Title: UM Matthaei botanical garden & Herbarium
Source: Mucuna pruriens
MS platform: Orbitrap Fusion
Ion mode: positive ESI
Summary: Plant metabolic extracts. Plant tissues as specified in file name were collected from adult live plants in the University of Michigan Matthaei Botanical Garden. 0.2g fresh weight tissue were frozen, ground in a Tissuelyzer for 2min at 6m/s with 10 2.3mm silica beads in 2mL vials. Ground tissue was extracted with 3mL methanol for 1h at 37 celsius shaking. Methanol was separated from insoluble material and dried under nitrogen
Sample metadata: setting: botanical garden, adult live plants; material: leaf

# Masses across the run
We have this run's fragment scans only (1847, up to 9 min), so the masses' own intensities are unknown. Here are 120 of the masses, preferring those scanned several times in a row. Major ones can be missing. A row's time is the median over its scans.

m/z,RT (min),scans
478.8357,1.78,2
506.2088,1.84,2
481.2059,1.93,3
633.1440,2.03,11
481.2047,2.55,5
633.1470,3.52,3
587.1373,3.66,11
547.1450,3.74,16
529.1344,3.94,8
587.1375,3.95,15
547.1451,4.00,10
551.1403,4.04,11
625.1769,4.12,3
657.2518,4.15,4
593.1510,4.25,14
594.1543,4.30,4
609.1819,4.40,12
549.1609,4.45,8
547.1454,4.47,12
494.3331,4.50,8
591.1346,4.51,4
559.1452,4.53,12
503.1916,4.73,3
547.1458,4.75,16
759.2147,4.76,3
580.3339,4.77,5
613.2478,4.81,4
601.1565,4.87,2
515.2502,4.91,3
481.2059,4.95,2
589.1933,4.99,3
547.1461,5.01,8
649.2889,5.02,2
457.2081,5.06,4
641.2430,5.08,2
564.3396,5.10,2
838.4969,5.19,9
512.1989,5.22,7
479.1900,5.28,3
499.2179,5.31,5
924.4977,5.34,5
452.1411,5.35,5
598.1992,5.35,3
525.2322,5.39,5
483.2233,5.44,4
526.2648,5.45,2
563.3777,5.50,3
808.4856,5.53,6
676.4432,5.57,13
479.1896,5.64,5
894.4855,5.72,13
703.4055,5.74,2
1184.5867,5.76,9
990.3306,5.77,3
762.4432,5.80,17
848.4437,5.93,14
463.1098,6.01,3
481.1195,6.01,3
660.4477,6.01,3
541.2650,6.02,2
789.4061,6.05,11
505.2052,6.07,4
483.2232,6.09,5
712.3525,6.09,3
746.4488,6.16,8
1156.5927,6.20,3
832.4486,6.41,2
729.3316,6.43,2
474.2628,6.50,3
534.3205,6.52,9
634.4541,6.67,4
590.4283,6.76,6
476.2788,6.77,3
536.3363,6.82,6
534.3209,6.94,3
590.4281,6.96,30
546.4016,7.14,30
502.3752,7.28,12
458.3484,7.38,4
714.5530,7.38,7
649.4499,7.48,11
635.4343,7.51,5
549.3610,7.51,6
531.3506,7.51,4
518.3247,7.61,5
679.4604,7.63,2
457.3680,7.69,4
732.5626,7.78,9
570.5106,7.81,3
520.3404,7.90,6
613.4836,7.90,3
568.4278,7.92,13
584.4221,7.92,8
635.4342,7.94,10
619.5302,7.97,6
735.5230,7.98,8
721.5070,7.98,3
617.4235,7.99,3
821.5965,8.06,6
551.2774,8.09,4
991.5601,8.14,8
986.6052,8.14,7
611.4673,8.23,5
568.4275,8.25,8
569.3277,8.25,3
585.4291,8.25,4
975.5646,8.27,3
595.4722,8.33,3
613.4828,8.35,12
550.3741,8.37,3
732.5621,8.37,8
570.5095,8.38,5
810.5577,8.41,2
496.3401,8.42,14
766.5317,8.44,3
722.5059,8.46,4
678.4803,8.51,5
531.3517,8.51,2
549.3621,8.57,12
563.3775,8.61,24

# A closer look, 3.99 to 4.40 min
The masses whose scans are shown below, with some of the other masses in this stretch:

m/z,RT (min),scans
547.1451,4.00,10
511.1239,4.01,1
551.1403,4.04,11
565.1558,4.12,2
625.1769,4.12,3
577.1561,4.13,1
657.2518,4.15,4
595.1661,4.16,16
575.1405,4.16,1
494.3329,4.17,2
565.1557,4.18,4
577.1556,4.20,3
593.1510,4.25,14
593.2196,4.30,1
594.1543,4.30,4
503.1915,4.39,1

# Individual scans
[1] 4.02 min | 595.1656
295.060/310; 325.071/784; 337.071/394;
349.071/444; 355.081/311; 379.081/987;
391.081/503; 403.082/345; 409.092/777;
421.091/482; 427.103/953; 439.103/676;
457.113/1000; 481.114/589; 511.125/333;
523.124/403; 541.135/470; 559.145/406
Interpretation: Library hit: Vicenin 2; C27H30O15; [M+H]+; O=c1cc(-c2ccc(O)cc2)oc2c(C3OC(CO)C(O)C(O)C3O)c(O)c(C3OC(CO)C(O)C(O)C3O)c(O)c12.
Annotated peaks: m/z 295.060 C17H11O5+; m/z 325.071 C18H13O6+; m/z 337.071 C19H13O6+; m/z 355.081 C19H15O7+; m/z 427.103 C22H19O9+; m/z 457.113 C23H21O10+; m/z 481.114 C25H21O10+; m/z 511.125 C26H23O11+; m/z 523.124 C27H23O11+; m/z 541.135 C27H25O12+ loss of 3 H2O; m/z 559.145 C27H27O13+ loss of 2 H2O

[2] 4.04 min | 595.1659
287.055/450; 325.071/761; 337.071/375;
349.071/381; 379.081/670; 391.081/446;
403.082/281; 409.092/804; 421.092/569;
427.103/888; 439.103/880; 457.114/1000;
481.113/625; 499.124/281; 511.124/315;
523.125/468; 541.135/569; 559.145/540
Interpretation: Neutral formula C27H30O15 ([M+H]+); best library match Vicenin 2, SMILES O=c1cc(-c2ccc(O)cc2)oc2c(C3OC(CO)C(O)C(O)C3O)c(O)c(C3OC(CO)C(O)C(O)C3O)c(O)c12.
Annotated peaks: m/z 287.055 C15H11O6+; m/z 325.071 C18H13O6+; m/z 337.071 C19H13O6+; m/z 427.103 C22H19O9+; m/z 457.114 C23H21O10+; m/z 481.113 C25H21O10+; m/z 499.124 C25H23O11+; m/z 511.124 C26H23O11+; m/z 523.125 C27H23O11+; m/z 541.135 C27H25O12+ loss of 3 H2O; m/z 559.145 C27H27O13+ loss of 2 H2O

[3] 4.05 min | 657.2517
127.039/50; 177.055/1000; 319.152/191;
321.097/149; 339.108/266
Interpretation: Low-mass fragments fit 127.039 C6H7O3+. Tentative formulas, best first: C32H42NaO13+ 0.47.

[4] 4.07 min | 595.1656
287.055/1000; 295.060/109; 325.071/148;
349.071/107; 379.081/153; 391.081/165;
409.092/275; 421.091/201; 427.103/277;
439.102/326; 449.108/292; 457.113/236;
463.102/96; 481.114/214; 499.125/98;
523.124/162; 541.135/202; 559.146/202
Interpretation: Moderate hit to Vicenin 2, O=c1cc(-c2ccc(O)cc2)oc2c(C3OC(CO)C(O)C(O)C3O)c(O)c(C3OC(CO)C(O)C(O)C3O)c(O)c12; C27H30O15 as [M+H]+. The formula is firmer than the structure.
Annotated peaks: m/z 287.055 C15H11O6+; m/z 295.060 C17H11O5+; m/z 325.071 C18H13O6+; m/z 427.103 C22H19O9+; m/z 457.113 C23H21O10+; m/z 463.102 C25H19O9+; m/z 481.114 C25H21O10+; m/z 499.125 C25H23O11+; m/z 523.124 C27H23O11+; m/z 541.135 C27H25O12+ loss of 3 H2O; m/z 559.146 C27H27O13+ loss of 2 H2O

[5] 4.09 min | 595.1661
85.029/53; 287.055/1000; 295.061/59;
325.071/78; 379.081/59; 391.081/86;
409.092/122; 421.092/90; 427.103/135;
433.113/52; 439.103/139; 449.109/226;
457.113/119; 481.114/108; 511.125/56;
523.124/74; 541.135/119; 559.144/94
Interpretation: Ion formula C27H31O15+; adduct and structure open. (p = 1.00).
Annotated peaks: m/z 85.029 C4H5O2+; m/z 287.055 C15H11O6+; m/z 295.061 C17H11O5+; m/z 325.071 C18H13O6+; m/z 427.103 C22H19O9+; m/z 433.113 C21H21O10+; m/z 449.109 C21H21O11+; m/z 457.113 C23H21O10+; m/z 481.114 C25H21O10+; m/z 511.125 C26H23O11+; m/z 523.124 C27H23O11+; m/z 541.135 C27H25O12+ loss of 3 H2O; m/z 559.144 C27H27O13+ loss of 2 H2O

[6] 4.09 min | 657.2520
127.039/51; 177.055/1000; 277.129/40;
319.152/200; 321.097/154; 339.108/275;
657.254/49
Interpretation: Best ion formula, uncertain: C29H41N2O15+. Another ion of the same compound would help confirm this. (p = 0.55).
Annotated peaks: m/z 127.039 C6H7O3+; m/z 177.055 C10H9O3+; m/z 277.129 C12H21O7+; m/z 321.097 C16H17O7+; m/z 339.108 C16H19O8+; m/z 657.254 C29H41N2O15+ precursor

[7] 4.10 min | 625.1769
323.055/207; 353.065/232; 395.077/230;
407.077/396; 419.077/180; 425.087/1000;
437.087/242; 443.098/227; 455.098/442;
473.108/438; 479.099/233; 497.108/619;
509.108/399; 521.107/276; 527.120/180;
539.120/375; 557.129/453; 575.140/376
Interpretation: Ion formula C28H33O16+; adduct and structure open. (p = 1.00).
Annotated peaks: m/z 323.055 C18H11O6+; m/z 353.065 C19H13O7+; m/z 443.098 C22H19O10+; m/z 473.108 C23H21O11+; m/z 479.099 C25H19O10+; m/z 497.108 C25H21O11+; m/z 509.108 C26H21O11+; m/z 521.107 C27H21O11+; m/z 527.120 C26H23O12+; m/z 539.120 C27H23O12+; m/z 557.129 C27H25O13+; m/z 575.140 C27H27O14+

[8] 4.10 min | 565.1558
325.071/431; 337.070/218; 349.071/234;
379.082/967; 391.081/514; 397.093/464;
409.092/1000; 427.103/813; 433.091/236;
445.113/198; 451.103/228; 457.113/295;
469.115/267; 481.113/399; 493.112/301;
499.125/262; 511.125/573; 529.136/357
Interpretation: Ion formula C26H29O14+; adduct and structure open. (p = 1.00).
Annotated peaks: m/z 325.071 C18H13O6+; m/z 337.070 C19H13O6+; m/z 397.093 C21H17O8+; m/z 427.103 C22H19O9+; m/z 433.091 C24H17O8+; m/z 445.113 C22H21O10+; m/z 451.103 C24H19O9+; m/z 457.113 C23H21O10+; m/z 469.115 C24H21O10+; m/z 481.113 C25H21O10+; m/z 493.112 C26H21O10+; m/z 499.125 C25H23O11+; m/z 511.125 C26H23O11+ loss of 3 H2O; m/z 529.136 C26H25O12+ loss of 2 H2O

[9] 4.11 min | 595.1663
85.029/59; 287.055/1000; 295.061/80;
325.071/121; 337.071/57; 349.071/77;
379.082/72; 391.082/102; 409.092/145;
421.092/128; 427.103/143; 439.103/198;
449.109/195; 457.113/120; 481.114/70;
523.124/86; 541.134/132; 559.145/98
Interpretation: Ion formula C27H31O15+; adduct and structure open. (p = 1.00).
Annotated peaks: m/z 85.029 C4H5O2+; m/z 287.055 C15H11O6+; m/z 295.061 C17H11O5+; m/z 325.071 C18H13O6+; m/z 337.071 C19H13O6+; m/z 427.103 C22H19O9+; m/z 449.109 C21H21O11+; m/z 457.113 C23H21O10+; m/z 481.114 C25H21O10+; m/z 523.124 C27H23O11+; m/z 541.134 C27H25O12+ loss of 3 H2O; m/z 559.145 C27H27O13+ loss of 2 H2O

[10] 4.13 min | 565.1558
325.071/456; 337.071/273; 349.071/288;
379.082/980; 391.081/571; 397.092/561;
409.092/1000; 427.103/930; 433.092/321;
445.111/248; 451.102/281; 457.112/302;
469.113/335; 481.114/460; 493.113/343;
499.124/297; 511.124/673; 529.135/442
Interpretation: Ion formula C26H29O14+; adduct and structure open. (p = 1.00). Class: Flavonoids.
Annotated peaks: m/z 325.071 C18H13O6+; m/z 337.071 C19H13O6+; m/z 397.092 C21H17O8+; m/z 427.103 C22H19O9+; m/z 433.092 C24H17O8+; m/z 451.102 C24H19O9+; m/z 469.113 C24H21O10+; m/z 481.114 C25H21O10+; m/z 493.113 C26H21O10+; m/z 499.124 C25H23O11+; m/z 511.124 C26H23O11+ loss of 3 H2O; m/z 529.135 C26H25O12+ loss of 2 H2O

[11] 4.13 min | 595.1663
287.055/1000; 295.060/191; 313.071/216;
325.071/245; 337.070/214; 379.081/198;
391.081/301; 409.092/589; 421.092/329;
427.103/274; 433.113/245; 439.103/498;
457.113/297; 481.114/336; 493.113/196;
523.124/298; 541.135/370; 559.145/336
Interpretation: Ion formula C27H31O15+; adduct and structure open. (p = 1.00).
Annotated peaks: m/z 287.055 C15H11O6+; m/z 295.060 C17H11O5+; m/z 313.071 C17H13O6+; m/z 325.071 C18H13O6+; m/z 337.070 C19H13O6+; m/z 427.103 C22H19O9+; m/z 433.113 C21H21O10+; m/z 457.113 C23H21O10+; m/z 481.114 C25H21O10+; m/z 493.113 C26H21O10+; m/z 523.124 C27H23O11+; m/z 541.135 C27H25O12+ loss of 3 H2O; m/z 559.145 C27H27O13+ loss of 2 H2O

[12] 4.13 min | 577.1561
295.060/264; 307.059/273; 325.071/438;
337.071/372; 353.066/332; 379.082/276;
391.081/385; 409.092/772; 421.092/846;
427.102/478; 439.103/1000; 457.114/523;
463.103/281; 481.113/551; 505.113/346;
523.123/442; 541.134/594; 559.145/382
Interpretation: Ion formula C27H29O14+; adduct and structure open. (p = 1.00).
Annotated peaks: m/z 295.060 C17H11O5+; m/z 307.059 C18H11O5+; m/z 325.071 C18H13O6+; m/z 337.071 C19H13O6+; m/z 353.066 C19H13O7+; m/z 379.082 C21H15O7+; m/z 409.092 C22H17O8+; m/z 427.102 C22H19O9+; m/z 439.103 C23H19O9+; m/z 457.114 C23H21O10+; m/z 463.103 C25H19O9+; m/z 481.113 C25H21O10+; m/z 505.113 C27H21O10+; m/z 523.123 C27H23O11+ loss of 3 H2O; m/z 541.134 C27H25O12+ loss of 2 H2O; m/z 559.145 C27H27O13+ loss of H2O

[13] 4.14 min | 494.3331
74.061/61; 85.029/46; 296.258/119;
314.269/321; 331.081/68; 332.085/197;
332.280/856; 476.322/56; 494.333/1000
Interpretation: C24H48NO9+; most likely C24H47NO9 as [M+H]+. No structure assigned. (p = 0.96). Class: Fatty Acyls.
Annotated peaks: m/z 74.061 C3H8NO+; m/z 85.029 C4H5O2+; m/z 296.258 C18H34NO2+; m/z 314.269 C18H36NO3+; m/z 332.280 C18H38NO4+; m/z 476.322 C24H46NO8+ loss of H2O; m/z 494.333 C24H48NO9+ precursor

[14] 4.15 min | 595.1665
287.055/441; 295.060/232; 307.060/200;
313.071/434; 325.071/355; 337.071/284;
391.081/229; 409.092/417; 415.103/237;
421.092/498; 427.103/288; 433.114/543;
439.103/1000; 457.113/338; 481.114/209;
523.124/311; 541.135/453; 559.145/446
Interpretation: Ion formula C27H31O15+; adduct and structure open. (p = 1.00).
Annotated peaks: m/z 287.055 C15H11O6+; m/z 295.060 C17H11O5+; m/z 307.060 C18H11O5+; m/z 313.071 C17H13O6+; m/z 325.071 C18H13O6+; m/z 337.071 C19H13O6+; m/z 415.103 C21H19O9+; m/z 427.103 C22H19O9+; m/z 433.114 C21H21O10+; m/z 457.113 C23H21O10+; m/z 481.114 C25H21O10+; m/z 523.124 C27H23O11+; m/z 541.135 C27H25O12+ loss of 3 H2O; m/z 559.145 C27H27O13+ loss of 2 H2O

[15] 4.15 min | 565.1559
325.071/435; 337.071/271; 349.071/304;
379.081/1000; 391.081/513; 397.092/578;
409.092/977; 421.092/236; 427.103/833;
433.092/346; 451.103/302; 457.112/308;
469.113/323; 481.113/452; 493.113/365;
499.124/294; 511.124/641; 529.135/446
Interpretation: Ion formula C26H29O14+; adduct and structure open. (p = 1.00). Class: Flavonoids.
Annotated peaks: m/z 325.071 C18H13O6+; m/z 337.071 C19H13O6+; m/z 397.092 C21H17O8+; m/z 421.092 C23H17O8+; m/z 427.103 C22H19O9+; m/z 433.092 C24H17O8+; m/z 451.103 C24H19O9+; m/z 457.112 C23H21O10+; m/z 469.113 C24H21O10+; m/z 481.113 C25H21O10+; m/z 493.113 C26H21O10+; m/z 499.124 C25H23O11+; m/z 511.124 C26H23O11+ loss of 3 H2O; m/z 529.135 C26H25O12+ loss of 2 H2O

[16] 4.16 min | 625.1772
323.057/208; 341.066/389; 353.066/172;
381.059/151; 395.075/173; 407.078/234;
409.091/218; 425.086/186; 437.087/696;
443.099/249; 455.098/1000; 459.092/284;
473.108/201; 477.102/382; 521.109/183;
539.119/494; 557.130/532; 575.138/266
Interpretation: Ion formula C28H33O16+; adduct and structure open. (p = 1.00).
Annotated peaks: m/z 323.057 C18H11O6+; m/z 341.066 C18H13O7+; m/z 353.066 C19H13O7+; m/z 443.099 C22H19O10+; m/z 459.092 C22H19O11+; m/z 473.108 C23H21O11+; m/z 477.102 C22H21O12+; m/z 521.109 C27H21O11+; m/z 539.119 C27H23O12+; m/z 557.130 C27H25O13+; m/z 575.138 C27H27O14+

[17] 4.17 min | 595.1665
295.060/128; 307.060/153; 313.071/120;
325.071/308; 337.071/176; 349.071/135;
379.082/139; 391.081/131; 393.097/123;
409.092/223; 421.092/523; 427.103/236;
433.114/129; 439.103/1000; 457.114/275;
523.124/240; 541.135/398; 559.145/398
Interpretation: Ion formula C27H31O15+; adduct and structure open. (p = 1.00).
Annotated peaks: m/z 295.060 C17H11O5+; m/z 307.060 C18H11O5+; m/z 313.071 C17H13O6+; m/z 325.071 C18H13O6+; m/z 337.071 C19H13O6+; m/z 427.103 C22H19O9+; m/z 433.114 C21H21O10+; m/z 457.114 C23H21O10+; m/z 523.124 C27H23O11+; m/z 541.135 C27H25O12+ loss of 3 H2O; m/z 559.145 C27H27O13+ loss of 2 H2O

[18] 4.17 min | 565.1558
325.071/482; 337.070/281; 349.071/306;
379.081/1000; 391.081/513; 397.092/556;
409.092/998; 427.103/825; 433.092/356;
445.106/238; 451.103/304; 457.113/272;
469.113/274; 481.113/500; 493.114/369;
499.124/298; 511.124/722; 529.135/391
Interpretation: Ion formula C26H29O14+; adduct and structure open. (p = 1.00).
Annotated peaks: m/z 325.071 C18H13O6+; m/z 337.070 C19H13O6+; m/z 397.092 C21H17O8+; m/z 427.103 C22H19O9+; m/z 433.092 C24H17O8+; m/z 451.103 C24H19O9+; m/z 457.113 C23H21O10+; m/z 469.113 C24H21O10+; m/z 481.113 C25H21O10+; m/z 493.114 C26H21O10+; m/z 499.124 C25H23O11+; m/z 511.124 C26H23O11+ loss of 3 H2O; m/z 529.135 C26H25O12+ loss of 2 H2O

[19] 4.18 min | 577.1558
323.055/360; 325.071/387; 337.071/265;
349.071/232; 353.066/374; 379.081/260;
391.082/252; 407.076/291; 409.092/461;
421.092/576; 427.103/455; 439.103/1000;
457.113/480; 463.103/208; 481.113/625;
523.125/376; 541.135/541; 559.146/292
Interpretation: Ion formula C27H29O14+; adduct and structure open. (p = 1.00).
Annotated peaks: m/z 323.055 C18H11O6+; m/z 325.071 C18H13O6+; m/z 337.071 C19H13O6+; m/z 349.071 C20H13O6+; m/z 353.066 C19H13O7+; m/z 379.081 C21H15O7+; m/z 409.092 C22H17O8+; m/z 427.103 C22H19O9+; m/z 439.103 C23H19O9+; m/z 457.113 C23H21O10+; m/z 463.103 C25H19O9+; m/z 481.113 C25H21O10+; m/z 523.125 C27H23O11+ loss of 3 H2O; m/z 541.135 C27H25O12+ loss of 2 H2O; m/z 559.146 C27H27O13+ loss of H2O

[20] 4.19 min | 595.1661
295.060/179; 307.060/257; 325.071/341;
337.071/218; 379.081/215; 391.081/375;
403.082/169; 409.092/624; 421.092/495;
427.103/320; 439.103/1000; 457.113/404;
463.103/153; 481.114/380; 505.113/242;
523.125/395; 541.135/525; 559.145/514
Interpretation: Ion formula C27H31O15+; adduct and structure open. (p = 1.00).
Annotated peaks: m/z 295.060 C17H11O5+; m/z 307.060 C18H11O5+; m/z 325.071 C18H13O6+; m/z 337.071 C19H13O6+; m/z 427.103 C22H19O9+; m/z 457.113 C23H21O10+; m/z 463.103 C25H19O9+; m/z 481.114 C25H21O10+; m/z 505.113 C27H21O10+; m/z 523.125 C27H23O11+; m/z 541.135 C27H25O12+ loss of 3 H2O; m/z 559.145 C27H27O13+ loss of 2 H2O

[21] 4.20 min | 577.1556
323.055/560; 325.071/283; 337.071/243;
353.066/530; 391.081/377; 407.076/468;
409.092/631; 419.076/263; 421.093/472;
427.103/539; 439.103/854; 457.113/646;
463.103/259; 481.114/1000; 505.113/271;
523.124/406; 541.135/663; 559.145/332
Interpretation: Ion formula C27H29O14+; adduct and structure open. (p = 1.00).
Structure candidates for C27H30O15 [M+H-H2O]+, most likely first: Vicenin 2, O=c1cc(-c2ccc(O)cc2)oc2c(C3OC(CO)C(O)C(O)C3O)c(O)c(C3OC(CO)C(O)C(O)C3O)c(O)c12 0.20; O=c1c(-c2ccc(O)cc2)coc2c(C3OC(CO)C(O)C(O)C3O)c(O)c(C3OC(CO)C(O)C(O)C3O)c(O)c12 0.06; not listed 0.74
Annotated peaks: m/z 323.055 C18H11O6+; m/z 325.071 C18H13O6+; m/z 337.071 C19H13O6+; m/z 353.066 C19H13O7+; m/z 409.092 C22H17O8+; m/z 427.103 C22H19O9+; m/z 439.103 C23H19O9+; m/z 457.113 C23H21O10+; m/z 463.103 C25H19O9+; m/z 481.114 C25H21O10+; m/z 505.113 C27H21O10+; m/z 523.124 C27H23O11+ loss of 3 H2O; m/z 541.135 C27H25O12+ loss of 2 H2O; m/z 559.145 C27H27O13+ loss of H2O

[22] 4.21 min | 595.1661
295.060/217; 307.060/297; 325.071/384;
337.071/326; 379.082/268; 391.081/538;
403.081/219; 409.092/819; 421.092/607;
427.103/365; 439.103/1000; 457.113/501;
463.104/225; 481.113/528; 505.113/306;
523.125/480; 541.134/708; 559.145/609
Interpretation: Ion formula C27H31O15+; adduct and structure open. (p = 1.00).
Annotated peaks: m/z 295.060 C17H11O5+; m/z 307.060 C18H11O5+; m/z 325.071 C18H13O6+; m/z 337.071 C19H13O6+; m/z 427.103 C22H19O9+; m/z 457.113 C23H21O10+; m/z 463.104 C25H19O9+; m/z 481.113 C25H21O10+; m/z 505.113 C27H21O10+; m/z 523.125 C27H23O11+; m/z 541.134 C27H25O12+ loss of 3 H2O; m/z 559.145 C27H27O13+ loss of 2 H2O

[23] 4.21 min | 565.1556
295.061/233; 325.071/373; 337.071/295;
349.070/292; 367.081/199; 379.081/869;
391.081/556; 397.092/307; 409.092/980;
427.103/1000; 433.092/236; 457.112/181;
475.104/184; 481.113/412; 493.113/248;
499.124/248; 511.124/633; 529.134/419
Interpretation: C26H28O14, seen as [M+H]+. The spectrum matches Isoschaftoside, O=c1cc(-c2ccc(O)cc2)oc2c(C3OC(CO)C(O)C(O)C3O)c(O)c(C3OCC(O)C(O)C3O)c(O)c12 (MSI level 2).
Annotated peaks: m/z 295.061 C17H11O5+; m/z 325.071 C18H13O6+; m/z 337.071 C19H13O6+; m/z 367.081 C20H15O7+; m/z 397.092 C21H17O8+; m/z 427.103 C22H19O9+; m/z 433.092 C24H17O8+; m/z 457.112 C23H21O10+; m/z 475.104 C26H19O9+; m/z 481.113 C25H21O10+; m/z 493.113 C26H21O10+; m/z 499.124 C25H23O11+; m/z 511.124 C26H23O11+ loss of 3 H2O; m/z 529.134 C26H25O12+ loss of 2 H2O

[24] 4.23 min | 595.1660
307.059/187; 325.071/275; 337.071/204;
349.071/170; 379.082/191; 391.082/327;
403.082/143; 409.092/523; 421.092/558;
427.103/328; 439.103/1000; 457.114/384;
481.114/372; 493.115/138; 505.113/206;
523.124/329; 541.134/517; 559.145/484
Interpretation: Ion formula C27H31O15+; adduct and structure open. (p = 1.00).
Annotated peaks: m/z 307.059 C18H11O5+; m/z 325.071 C18H13O6+; m/z 337.071 C19H13O6+; m/z 427.103 C22H19O9+; m/z 457.114 C23H21O10+; m/z 481.114 C25H21O10+; m/z 493.115 C26H21O10+; m/z 505.113 C27H21O10+; m/z 523.124 C27H23O11+; m/z 541.134 C27H25O12+ loss of 3 H2O; m/z 559.145 C27H27O13+ loss of 2 H2O

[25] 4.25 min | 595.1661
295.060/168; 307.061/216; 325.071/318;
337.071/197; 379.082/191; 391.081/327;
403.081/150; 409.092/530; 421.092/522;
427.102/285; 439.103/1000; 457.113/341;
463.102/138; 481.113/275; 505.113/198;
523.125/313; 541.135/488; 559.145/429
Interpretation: Ion formula C27H31O15+; adduct and structure open. (p = 1.00).
Annotated peaks: m/z 295.060 C17H11O5+; m/z 307.061 C18H11O5+; m/z 325.071 C18H13O6+; m/z 337.071 C19H13O6+; m/z 427.102 C22H19O9+; m/z 457.113 C23H21O10+; m/z 463.102 C25H19O9+; m/z 481.113 C25H21O10+; m/z 505.113 C27H21O10+; m/z 523.125 C27H23O11+; m/z 541.135 C27H25O12+ loss of 3 H2O; m/z 559.145 C27H27O13+ loss of 2 H2O

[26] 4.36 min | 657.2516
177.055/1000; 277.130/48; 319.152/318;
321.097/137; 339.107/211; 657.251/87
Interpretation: Tentative formulas, best first: C32H42NaO13+ 0.53. If right, neutral C32H42O13, [M+Na]+. If C32H42NaO13+: peaks explained: 339.107 C16H19O8+, 321.097 C16H17O7+, 319.152 C16H24NaO5+, 177.055 C10H9O3+.

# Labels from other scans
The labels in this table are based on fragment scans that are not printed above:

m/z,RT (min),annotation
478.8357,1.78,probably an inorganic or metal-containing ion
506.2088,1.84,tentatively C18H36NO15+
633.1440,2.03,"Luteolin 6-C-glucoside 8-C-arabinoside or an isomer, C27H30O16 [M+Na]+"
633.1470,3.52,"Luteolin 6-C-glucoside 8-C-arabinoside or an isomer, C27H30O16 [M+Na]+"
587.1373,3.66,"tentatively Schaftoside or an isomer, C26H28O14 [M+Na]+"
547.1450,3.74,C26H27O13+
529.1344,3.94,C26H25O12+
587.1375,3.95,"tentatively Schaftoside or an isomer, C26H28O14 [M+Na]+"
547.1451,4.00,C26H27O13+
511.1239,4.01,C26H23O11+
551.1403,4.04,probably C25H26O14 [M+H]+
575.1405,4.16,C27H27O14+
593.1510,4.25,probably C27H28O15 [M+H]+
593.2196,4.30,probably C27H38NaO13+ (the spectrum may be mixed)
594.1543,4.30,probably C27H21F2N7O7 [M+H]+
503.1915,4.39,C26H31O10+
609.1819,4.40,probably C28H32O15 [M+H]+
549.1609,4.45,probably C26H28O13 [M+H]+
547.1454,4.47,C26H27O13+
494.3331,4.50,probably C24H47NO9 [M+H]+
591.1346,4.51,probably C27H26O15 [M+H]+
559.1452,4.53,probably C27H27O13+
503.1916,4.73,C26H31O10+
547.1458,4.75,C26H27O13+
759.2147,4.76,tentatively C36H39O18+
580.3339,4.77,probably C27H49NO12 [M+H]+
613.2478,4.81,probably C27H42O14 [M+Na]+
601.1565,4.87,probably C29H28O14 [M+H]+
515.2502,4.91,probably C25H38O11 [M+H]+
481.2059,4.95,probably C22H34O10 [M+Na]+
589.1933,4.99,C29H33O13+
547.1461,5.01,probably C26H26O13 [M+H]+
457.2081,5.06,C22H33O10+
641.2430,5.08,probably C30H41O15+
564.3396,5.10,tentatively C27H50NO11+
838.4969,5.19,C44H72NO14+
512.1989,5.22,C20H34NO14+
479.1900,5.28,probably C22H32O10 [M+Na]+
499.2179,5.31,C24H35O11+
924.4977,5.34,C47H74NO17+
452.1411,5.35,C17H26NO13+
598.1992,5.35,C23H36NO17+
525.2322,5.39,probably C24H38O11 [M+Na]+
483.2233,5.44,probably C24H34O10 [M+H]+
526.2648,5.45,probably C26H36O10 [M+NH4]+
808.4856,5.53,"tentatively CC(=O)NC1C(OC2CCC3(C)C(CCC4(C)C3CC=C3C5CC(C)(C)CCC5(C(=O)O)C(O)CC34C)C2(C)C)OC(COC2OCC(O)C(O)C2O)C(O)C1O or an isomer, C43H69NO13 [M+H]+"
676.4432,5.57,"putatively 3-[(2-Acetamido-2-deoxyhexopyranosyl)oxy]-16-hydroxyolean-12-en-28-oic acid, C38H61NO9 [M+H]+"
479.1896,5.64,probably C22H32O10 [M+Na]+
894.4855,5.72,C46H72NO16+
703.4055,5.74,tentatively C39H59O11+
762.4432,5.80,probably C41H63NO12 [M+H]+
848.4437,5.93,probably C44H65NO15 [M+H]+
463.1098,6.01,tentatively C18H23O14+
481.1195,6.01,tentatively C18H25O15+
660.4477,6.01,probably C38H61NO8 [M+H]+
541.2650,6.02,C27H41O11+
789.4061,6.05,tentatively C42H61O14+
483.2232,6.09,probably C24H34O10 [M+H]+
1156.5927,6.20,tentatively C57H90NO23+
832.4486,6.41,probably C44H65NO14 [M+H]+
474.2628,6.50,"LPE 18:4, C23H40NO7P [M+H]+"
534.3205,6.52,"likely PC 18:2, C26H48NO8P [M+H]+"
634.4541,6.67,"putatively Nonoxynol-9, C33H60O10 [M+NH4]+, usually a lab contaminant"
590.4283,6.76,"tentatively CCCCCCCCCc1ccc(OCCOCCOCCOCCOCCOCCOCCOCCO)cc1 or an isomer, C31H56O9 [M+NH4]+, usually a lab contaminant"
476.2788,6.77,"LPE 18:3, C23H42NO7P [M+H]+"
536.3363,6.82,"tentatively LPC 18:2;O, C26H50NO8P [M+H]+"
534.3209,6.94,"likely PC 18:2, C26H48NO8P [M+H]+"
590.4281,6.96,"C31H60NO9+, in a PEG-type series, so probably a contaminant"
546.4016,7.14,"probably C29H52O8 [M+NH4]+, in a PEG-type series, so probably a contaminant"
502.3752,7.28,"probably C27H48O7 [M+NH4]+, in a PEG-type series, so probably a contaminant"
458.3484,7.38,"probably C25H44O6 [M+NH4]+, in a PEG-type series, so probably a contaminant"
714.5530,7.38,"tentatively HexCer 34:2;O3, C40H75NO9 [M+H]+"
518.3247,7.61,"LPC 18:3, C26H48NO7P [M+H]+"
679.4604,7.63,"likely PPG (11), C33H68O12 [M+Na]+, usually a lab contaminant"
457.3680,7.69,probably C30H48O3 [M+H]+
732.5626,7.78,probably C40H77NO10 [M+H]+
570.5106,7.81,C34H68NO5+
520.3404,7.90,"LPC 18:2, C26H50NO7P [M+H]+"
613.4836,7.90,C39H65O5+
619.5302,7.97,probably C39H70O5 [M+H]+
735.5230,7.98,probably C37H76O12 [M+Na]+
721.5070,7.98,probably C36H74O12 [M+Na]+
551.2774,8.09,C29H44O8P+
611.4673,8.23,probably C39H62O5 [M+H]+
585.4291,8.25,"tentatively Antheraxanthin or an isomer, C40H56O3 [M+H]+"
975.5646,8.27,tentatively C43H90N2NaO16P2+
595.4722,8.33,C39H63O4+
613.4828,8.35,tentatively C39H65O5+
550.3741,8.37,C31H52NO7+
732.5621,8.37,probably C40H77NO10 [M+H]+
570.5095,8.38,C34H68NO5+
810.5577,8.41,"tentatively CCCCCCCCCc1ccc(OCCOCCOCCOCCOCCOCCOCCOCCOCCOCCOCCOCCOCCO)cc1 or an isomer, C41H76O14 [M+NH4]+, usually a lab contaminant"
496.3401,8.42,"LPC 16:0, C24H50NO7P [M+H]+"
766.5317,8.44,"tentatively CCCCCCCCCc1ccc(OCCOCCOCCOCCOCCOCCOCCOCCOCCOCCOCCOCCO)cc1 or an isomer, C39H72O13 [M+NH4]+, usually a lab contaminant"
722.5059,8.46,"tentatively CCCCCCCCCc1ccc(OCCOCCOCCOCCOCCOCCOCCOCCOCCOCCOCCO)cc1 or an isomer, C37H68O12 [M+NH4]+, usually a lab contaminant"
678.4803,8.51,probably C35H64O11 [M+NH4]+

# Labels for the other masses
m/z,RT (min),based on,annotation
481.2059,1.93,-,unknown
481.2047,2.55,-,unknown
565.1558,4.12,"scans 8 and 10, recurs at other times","C26H29O14+ (perhaps background, or a peak's tail)"
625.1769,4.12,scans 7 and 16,C28H33O16+
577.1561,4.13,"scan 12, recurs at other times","C27H29O14+ (perhaps background, or a peak's tail)"
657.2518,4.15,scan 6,tentatively C29H41N2O15+
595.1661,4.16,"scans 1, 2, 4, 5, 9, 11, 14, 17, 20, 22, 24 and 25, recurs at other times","putatively Vicenin 2, C27H30O15 [M+H]+ (perhaps background, or a peak's tail)"
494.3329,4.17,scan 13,probably C24H47NO9 [M+H]+
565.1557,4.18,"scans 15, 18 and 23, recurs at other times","putatively Isoschaftoside, C26H28O14 [M+H]+ (perhaps background, or a peak's tail)"
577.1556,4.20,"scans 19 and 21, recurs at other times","C27H29O14+ (perhaps background, or a peak's tail)"
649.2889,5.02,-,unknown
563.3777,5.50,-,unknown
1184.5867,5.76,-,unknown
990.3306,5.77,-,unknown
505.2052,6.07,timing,probably [M+Na]+ of the molecule that gives 483.2232 (C24H34O10)
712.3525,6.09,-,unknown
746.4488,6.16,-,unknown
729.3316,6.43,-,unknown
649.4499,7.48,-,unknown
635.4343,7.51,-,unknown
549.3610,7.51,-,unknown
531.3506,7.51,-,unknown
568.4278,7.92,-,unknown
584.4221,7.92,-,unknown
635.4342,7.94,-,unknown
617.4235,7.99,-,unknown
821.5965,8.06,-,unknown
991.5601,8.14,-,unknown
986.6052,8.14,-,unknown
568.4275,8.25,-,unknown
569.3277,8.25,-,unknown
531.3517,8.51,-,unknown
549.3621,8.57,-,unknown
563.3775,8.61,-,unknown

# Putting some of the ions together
- At 6.09 min, 2 masses probably come from one molecule, C24H34O10: 483.2232 [M+H]+ and 505.2052 [M+Na]+.